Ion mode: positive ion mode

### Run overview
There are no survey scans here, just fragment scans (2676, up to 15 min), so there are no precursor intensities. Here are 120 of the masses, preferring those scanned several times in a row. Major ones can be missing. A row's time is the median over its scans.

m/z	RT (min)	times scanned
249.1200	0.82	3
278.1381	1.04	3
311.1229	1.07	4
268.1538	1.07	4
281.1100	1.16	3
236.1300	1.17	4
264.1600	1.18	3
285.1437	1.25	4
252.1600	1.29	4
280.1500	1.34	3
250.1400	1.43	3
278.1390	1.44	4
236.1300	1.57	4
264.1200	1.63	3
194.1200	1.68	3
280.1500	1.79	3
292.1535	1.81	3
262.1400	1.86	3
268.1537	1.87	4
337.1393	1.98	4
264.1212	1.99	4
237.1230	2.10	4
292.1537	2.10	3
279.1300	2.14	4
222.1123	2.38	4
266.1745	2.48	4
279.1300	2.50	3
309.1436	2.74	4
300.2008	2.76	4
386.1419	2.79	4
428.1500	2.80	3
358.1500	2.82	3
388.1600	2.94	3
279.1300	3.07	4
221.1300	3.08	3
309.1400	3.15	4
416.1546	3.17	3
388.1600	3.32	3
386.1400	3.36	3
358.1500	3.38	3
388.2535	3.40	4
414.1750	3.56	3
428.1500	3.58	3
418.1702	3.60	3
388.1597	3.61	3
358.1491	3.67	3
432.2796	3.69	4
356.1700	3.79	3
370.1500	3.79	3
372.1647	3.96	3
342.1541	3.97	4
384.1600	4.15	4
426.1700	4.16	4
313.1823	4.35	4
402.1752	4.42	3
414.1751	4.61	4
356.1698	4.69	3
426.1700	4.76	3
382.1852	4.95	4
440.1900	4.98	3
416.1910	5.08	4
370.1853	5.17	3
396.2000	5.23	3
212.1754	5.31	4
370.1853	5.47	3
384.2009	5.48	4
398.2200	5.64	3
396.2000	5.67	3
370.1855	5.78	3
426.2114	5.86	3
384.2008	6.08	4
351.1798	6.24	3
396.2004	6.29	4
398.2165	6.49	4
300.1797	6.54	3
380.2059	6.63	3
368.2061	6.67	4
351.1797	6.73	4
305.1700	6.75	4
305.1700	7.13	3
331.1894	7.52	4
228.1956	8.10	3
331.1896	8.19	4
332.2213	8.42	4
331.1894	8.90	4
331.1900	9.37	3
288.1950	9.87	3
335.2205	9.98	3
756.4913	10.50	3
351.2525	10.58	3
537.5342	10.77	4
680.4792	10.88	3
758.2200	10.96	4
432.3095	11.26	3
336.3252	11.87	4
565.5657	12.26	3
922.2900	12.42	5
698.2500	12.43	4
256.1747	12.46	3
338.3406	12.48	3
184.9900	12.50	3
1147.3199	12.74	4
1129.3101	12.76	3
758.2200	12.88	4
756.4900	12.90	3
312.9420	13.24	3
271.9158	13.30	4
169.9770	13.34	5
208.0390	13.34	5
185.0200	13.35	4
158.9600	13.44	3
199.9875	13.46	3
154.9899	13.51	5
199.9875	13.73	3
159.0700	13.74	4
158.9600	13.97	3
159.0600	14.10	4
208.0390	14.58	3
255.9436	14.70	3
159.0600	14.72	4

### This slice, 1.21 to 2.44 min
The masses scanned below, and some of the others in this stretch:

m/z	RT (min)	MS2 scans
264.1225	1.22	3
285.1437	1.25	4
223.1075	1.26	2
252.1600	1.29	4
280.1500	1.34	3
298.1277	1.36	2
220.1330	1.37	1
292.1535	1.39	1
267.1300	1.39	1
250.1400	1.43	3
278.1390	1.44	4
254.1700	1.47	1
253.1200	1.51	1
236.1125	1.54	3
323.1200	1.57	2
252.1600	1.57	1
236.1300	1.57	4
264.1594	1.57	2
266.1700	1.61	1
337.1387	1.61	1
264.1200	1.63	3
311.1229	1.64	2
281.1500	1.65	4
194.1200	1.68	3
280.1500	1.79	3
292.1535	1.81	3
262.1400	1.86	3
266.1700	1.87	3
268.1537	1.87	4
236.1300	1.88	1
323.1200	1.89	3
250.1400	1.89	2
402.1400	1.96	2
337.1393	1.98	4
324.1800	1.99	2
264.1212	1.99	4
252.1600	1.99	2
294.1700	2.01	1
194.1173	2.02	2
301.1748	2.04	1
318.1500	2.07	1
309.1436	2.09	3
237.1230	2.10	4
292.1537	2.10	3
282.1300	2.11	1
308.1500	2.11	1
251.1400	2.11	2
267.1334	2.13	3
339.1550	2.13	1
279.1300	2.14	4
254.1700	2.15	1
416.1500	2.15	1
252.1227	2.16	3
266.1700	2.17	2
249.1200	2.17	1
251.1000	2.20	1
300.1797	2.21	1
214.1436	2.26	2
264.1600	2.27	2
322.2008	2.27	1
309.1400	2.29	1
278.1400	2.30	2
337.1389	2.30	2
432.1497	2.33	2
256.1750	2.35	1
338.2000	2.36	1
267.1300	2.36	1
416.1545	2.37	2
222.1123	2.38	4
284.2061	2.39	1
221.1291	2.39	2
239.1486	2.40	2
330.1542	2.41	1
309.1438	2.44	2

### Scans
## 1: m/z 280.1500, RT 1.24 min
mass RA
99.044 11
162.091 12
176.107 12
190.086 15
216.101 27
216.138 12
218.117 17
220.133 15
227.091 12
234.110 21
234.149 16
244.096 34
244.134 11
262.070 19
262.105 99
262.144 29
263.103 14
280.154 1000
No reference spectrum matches. No formula scored well. Low-mass fragments fit 99.044 C5H7O2+.

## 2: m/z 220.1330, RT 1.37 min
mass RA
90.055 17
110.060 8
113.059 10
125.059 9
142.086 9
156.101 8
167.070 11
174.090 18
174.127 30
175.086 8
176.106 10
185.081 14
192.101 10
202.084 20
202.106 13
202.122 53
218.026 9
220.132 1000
C13H18NO2+; most likely C13H17NO2 as [M+H]+. No structure assigned. (p = 0.77).
Peak assignments: 220.132: precursor | 202.122: C13H16NO+ loss of H2O | 192.101: C11H14NO2+ loss of C2H4 | 176.106: C11H14NO+ loss of C2H4O | 174.127: C12H16N+ loss of CH2O2 | 156.101: C8H14NO2+ loss of C5H4 | 142.086: C7H12NO2+ loss of C6H6 | 125.059: C7H9O2+ loss of C6H9N | 113.059: C6H9O2+ | 110.060: C6H8NO+ | 90.055: C3H8NO2+

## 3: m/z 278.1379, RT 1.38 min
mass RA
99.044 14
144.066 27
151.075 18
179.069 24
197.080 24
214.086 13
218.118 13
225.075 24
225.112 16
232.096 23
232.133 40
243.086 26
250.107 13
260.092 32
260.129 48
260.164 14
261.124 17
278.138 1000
Ion formula C15H20NO4+; adduct and structure open. A better scan would help confirm this. (p = 0.98).
Peak assignments: 278.138: precursor | 250.107: C13H16NO4+ loss of C2H4 | 232.133: C14H18NO2+ loss of CH2O2 | 232.096: C13H14NO3+ loss of C2H6O | 225.112: C12H17O4+ loss of C3H3N | 218.118: C13H16NO2+ loss of C2H4O2 | 214.086: C13H12NO2+ | 197.080: C10H13O4+ loss of C5H7N | 179.069: C10H11O3+ loss of C5H9NO | 151.075: C9H11O2+ | 144.066: C6H10NO3+ | 99.044: C5H7O2+

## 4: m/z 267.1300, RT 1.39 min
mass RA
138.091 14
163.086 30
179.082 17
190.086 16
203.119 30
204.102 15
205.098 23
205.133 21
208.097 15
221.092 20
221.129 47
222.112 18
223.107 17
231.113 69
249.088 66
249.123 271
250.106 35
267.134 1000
Probably not a sample metabolite as such: calcium adduct ion, CaC10H27O3S+. (p = 0.51)

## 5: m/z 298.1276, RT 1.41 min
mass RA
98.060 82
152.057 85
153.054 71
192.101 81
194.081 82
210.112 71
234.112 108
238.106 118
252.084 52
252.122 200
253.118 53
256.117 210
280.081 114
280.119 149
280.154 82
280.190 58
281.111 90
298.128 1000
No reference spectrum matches. No formula scored well. Mass differences fit C2H2O to 256.117, CH2O2 to 252.122, C2H4O2 to 238.106, CH2O2 + H2O to 234.112. Low-mass fragments fit 153.054 C8H9O3+, 98.060 C5H8NO+.

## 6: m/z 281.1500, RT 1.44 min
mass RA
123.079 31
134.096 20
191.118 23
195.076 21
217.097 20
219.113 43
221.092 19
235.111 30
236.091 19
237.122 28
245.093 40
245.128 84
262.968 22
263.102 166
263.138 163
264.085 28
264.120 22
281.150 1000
Ion formula C14H21N2O4+; adduct and structure open.

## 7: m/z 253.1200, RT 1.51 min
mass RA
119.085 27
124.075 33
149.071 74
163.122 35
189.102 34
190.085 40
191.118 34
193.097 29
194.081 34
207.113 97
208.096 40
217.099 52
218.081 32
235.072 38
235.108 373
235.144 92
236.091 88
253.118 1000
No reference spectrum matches. Ranked ion formulas (unconfirmed): C10H22O5P+, score 0.30. Mass differences fit H2O to 235.108, 2 H2O to 217.099. Low-mass fragments fit 163.122 C10H15N2+, 119.085 C9H11+.

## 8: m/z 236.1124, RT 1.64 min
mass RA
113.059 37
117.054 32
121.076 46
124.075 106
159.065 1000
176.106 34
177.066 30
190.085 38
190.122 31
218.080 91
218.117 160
[M+NH4]+ of C9H14O6, probably triacetin, CC(=O)OCC(COC(C)=O)OC(C)=O. (p = 0.80).
Ranked candidates for C9H14O6 [M+NH4]+: triacetin, CC(=O)OCC(COC(C)=O)OC(C)=O 80% | 1,1-diacetyloxypropan-2-yl acetate, CC(=O)OC(C)C(OC(C)=O)OC(C)=O 4% | other 16%
Peak assignments: 159.065: C7H11O4+ loss of C2H7NO2

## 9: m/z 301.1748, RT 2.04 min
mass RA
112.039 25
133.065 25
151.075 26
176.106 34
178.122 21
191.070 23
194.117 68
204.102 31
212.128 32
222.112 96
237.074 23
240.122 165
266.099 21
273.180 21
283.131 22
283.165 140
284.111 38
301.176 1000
Tentative composition C14H25N2O5+. This spectrum alone may not be enough to confirm it. (p = 0.65).
Peak assignments: 301.176: precursor | 283.165: C14H23N2O4+ loss of H2O | 273.180: C13H25N2O4+ loss of CO | 240.122: C12H18NO4+ loss of C2H7NO | 222.112: C12H16NO3+ | 212.128: C11H18NO3+ loss of C3H7NO2 | 204.102: C12H14NO2+ | 194.117: C11H16NO2+ | 191.070: C11H11O3+ | 178.122: C11H16NO+ | 176.106: C11H14NO+ | 151.075: C9H11O2+ | 133.065: C9H9O+ | 112.039: C5H6NO2+

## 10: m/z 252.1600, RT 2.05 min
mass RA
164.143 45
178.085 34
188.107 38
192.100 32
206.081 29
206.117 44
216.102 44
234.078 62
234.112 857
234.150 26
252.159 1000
Tentative composition C14H22NO3+.

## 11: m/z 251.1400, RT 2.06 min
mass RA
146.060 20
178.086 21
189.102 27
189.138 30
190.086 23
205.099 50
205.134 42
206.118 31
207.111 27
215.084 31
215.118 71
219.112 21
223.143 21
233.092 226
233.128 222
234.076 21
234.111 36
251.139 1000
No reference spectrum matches. No formula scored well. Mass differences fit 2 H2O to 215.118, CH3NO to 206.118, CH2O2 to 205.134, C2H6O to 205.099.

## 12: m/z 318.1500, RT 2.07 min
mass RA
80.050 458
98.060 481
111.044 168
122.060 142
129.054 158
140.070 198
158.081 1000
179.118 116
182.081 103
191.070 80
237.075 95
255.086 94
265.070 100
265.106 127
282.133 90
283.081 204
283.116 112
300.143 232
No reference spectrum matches. No formula scored well. Low-mass fragments fit 140.070 C7H10NO2+, 122.060 C7H8NO+, 111.044 C6H7O2+, 98.060 C5H8NO+, 80.050 C5H6N+.

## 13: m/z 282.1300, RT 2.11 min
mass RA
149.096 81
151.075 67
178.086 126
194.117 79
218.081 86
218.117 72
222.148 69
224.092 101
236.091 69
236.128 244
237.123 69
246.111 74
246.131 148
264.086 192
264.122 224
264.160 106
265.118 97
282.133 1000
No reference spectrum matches. No formula scored well.

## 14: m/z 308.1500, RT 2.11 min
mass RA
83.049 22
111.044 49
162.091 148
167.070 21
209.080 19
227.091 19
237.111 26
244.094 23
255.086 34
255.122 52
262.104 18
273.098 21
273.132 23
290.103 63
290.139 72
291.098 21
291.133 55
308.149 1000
Probably not a sample metabolite as such: calcium adduct ion, CaC13H27NO3Na+. (p = 0.53)

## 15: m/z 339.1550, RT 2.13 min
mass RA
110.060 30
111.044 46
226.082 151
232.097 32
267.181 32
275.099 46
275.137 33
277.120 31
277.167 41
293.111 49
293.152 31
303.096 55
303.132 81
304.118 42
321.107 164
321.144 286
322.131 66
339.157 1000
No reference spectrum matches. No formula scored well. Mass differences fit H2O to 321.144, H2O + NH3 to 304.118. Low-mass fragments fit 111.044 C6H7O2+, 110.060 C6H8NO+.

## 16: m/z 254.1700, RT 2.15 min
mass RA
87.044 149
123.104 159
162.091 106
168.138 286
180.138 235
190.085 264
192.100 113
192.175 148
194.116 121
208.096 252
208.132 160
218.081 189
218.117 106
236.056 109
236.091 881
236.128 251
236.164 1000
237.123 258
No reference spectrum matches. No formula scored well.

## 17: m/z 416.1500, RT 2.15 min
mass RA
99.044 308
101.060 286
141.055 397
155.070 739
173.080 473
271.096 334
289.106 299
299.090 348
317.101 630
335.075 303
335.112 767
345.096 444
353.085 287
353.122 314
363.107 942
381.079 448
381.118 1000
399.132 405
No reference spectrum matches. No formula scored well. Low-mass fragments fit 173.080 C8H13O4+, 155.070 C8H11O3+, 141.055 C7H9O3+, 101.060 C5H9O2+, 99.044 C5H7O2+.

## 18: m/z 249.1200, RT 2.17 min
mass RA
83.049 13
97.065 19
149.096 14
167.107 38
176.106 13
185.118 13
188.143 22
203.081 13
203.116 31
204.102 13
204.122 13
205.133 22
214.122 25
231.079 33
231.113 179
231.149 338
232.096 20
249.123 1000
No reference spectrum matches. No formula scored well. Low-mass fragments fit 167.107 C10H15O2+, 97.065 C6H9O+.

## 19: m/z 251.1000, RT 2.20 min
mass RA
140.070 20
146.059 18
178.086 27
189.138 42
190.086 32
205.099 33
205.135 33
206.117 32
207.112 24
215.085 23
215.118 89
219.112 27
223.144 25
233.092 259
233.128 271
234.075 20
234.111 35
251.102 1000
Tentative composition C12H15N2O4+.

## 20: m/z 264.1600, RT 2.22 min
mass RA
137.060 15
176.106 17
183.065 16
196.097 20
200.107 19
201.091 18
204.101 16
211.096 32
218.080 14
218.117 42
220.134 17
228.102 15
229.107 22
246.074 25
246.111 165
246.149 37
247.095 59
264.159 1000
C15H22NO3+; most likely C15H21NO3 as [M+H]+. No structure assigned.

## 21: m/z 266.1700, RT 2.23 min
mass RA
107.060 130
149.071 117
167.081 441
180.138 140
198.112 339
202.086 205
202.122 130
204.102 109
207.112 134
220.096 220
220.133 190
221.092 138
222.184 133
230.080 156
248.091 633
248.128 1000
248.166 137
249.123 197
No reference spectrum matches. No formula scored well. Low-mass fragments fit 107.060 C6H7N2+.

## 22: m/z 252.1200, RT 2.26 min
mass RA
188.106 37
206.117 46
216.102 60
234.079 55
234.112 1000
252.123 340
Tentative composition C13H18NO4+. (p = 0.79).
Peak assignments: 252.123: precursor | 234.112: C13H16NO3+ loss of H2O | 216.102: C13H14NO2+ loss of 2 H2O | 206.117: C12H16NO2+ loss of CH2O2

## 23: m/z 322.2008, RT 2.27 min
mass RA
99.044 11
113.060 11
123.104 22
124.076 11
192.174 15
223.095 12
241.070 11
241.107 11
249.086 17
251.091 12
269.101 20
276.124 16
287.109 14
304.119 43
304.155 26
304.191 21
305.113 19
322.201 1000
Tentative composition C18H28NO4+. A better scan would help confirm this.

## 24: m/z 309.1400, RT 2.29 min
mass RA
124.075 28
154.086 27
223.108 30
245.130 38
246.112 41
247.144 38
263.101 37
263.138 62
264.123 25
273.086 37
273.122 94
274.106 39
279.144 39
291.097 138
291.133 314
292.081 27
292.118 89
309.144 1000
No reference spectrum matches. No formula scored well. Low-mass fragments fit 154.086 C8H12NO2+, 124.075 C7H10NO+.

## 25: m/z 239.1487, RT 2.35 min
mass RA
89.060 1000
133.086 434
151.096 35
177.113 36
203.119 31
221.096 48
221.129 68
[M+H]+ of C10H22O6; best candidate, uncertain: pentaethylene glycol, OCCOCCOCCOCCOCCO. (p = 0.66). Likely class: Organooxygen compounds.
Ranked candidates for C10H22O6 [M+H]+: pentaethylene glycol, OCCOCCOCCOCCOCCO 66% | other 34%
Peak assignments: 89.060: C4H9O2+

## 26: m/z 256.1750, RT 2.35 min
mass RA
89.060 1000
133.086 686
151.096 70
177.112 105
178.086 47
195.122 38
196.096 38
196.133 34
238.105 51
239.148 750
Elutes with scan 25, and together they fit one molecule, C10H22O6, as [M+H]+ there and [M+NH4]+ here. [M+NH4]+ of C10H22O6; best candidate, uncertain: pentaethylene glycol, OCCOCCOCCOCCOCCO. (p = 0.51). Likely class: Organooxygen compounds.
Ranked candidates for C10H22O6 [M+NH4]+: pentaethylene glycol, OCCOCCOCCOCCOCCO 51% | other 49%
Peak assignments: 239.148: C10H23O6+ loss of NH3 | 177.112: C8H17O4+ | 151.096: C6H15O4+ | 89.060: C4H9O2+

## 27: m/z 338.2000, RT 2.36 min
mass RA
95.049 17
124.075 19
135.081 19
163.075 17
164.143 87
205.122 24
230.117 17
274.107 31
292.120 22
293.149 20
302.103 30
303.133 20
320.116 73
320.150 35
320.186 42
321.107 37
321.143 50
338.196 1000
Probably not a sample metabolite as such: calcium adduct ion, CaC14H35N2O2Cl+. (p = 0.55)

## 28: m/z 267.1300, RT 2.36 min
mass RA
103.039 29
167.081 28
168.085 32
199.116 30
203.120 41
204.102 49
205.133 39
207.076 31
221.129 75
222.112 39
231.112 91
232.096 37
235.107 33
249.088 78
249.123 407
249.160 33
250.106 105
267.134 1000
Probably not a sample metabolite as such: calcium adduct ion, CaC10H27O3S+. (p = 0.51)

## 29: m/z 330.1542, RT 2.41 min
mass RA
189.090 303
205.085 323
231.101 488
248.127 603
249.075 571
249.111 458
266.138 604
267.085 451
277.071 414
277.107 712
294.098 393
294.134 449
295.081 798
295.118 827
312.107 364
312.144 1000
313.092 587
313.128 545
C15H24NO7+; most likely C15H23NO7 as [M+H]+. No structure assigned. (p = 0.84).
Peak assignments: 313.128: C15H21O7+ loss of NH3 | 312.144: C15H22NO6+ loss of H2O | 295.118: C15H19O6+ loss of H2O + NH3 | 294.134: C15H20NO5+ loss of 2 H2O | 277.107: C15H17O5+ loss of 2 H2O + NH3 | 267.085: C13H15O6+ | 266.138: C14H20NO4+ loss of CH2O2 + H2O | 249.111: C14H17O4+ | 249.075: C13H13O5+ | 248.127: C14H18NO3+ | 231.101: C14H15O3+ | 205.085: C12H13O3+ | 189.090: C12H13O2+

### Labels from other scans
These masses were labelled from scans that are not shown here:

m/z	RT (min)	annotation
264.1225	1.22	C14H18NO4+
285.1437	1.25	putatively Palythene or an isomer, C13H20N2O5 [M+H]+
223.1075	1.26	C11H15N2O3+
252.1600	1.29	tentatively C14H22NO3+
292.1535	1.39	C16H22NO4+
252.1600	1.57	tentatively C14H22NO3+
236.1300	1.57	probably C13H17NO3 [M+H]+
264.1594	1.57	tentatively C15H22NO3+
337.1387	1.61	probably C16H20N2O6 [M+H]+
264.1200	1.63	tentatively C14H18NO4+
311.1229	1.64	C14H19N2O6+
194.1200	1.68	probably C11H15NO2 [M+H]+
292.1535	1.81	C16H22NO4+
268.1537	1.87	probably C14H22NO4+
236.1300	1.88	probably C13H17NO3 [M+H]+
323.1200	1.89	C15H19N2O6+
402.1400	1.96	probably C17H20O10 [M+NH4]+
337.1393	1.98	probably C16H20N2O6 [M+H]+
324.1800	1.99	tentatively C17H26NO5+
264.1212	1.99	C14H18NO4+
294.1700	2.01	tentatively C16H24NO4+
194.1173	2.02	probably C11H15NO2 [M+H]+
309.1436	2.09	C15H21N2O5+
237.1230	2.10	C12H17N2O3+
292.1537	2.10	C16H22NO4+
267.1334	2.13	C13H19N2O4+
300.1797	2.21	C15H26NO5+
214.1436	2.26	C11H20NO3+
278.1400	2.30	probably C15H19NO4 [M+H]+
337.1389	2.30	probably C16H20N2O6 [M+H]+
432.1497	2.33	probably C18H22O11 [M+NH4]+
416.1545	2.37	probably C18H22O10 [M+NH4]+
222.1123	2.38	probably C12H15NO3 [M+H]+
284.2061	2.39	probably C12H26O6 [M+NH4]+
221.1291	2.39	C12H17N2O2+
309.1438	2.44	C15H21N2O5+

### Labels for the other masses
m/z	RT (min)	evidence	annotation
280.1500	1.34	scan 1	unlabelled
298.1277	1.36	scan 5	unlabelled
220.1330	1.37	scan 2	probably C13H17NO2 [M+H]+
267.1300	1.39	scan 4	probably a calcium adduct ion
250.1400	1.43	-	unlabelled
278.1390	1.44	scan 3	probably C15H20NO4+
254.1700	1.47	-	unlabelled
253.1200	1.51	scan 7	unlabelled
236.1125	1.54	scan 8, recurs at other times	likely triacetin, C9H14O6 [M+NH4]+ (perhaps background, or a peak's tail)
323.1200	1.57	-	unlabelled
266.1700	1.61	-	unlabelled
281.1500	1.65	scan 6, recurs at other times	probably C14H21N2O4+ (perhaps background, or a peak's tail)
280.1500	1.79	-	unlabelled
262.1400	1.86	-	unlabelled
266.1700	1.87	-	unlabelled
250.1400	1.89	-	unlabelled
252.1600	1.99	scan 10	tentatively C14H22NO3+
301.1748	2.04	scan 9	tentatively C14H25N2O5+
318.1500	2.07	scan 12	unlabelled
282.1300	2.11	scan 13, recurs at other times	unlabelled (perhaps background, or a peak's tail)
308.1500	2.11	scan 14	probably a calcium adduct ion
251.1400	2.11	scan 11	unlabelled
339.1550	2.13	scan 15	unlabelled
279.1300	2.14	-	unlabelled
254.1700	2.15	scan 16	unlabelled
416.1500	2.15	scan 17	unlabelled
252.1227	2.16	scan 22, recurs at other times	tentatively C13H18NO4+ (perhaps background, or a peak's tail)
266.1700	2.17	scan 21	unlabelled
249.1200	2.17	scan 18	unlabelled
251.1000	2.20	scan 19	tentatively C12H15N2O4+
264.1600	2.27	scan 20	probably C15H21NO3 [M+H]+
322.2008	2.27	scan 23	tentatively C18H28NO4+
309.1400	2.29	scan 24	unlabelled
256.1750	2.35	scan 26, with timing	probably [M+NH4]+ of the molecule that gives 239.1486 (tentatively pentaethylene glycol), usually a lab contaminant
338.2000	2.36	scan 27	probably a calcium adduct ion
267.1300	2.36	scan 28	probably a calcium adduct ion
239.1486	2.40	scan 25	tentatively pentaethylene glycol, C10H22O6 [M+H]+, usually a lab contaminant
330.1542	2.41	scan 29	probably C15H23NO7 [M+H]+

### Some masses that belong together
- At 2.40 min, 2 masses probably come from one molecule, tentatively pentaethylene glycol (C10H22O6), usually a lab contaminant: 239.1486 [M+H]+ and 256.1750 [M+NH4]+.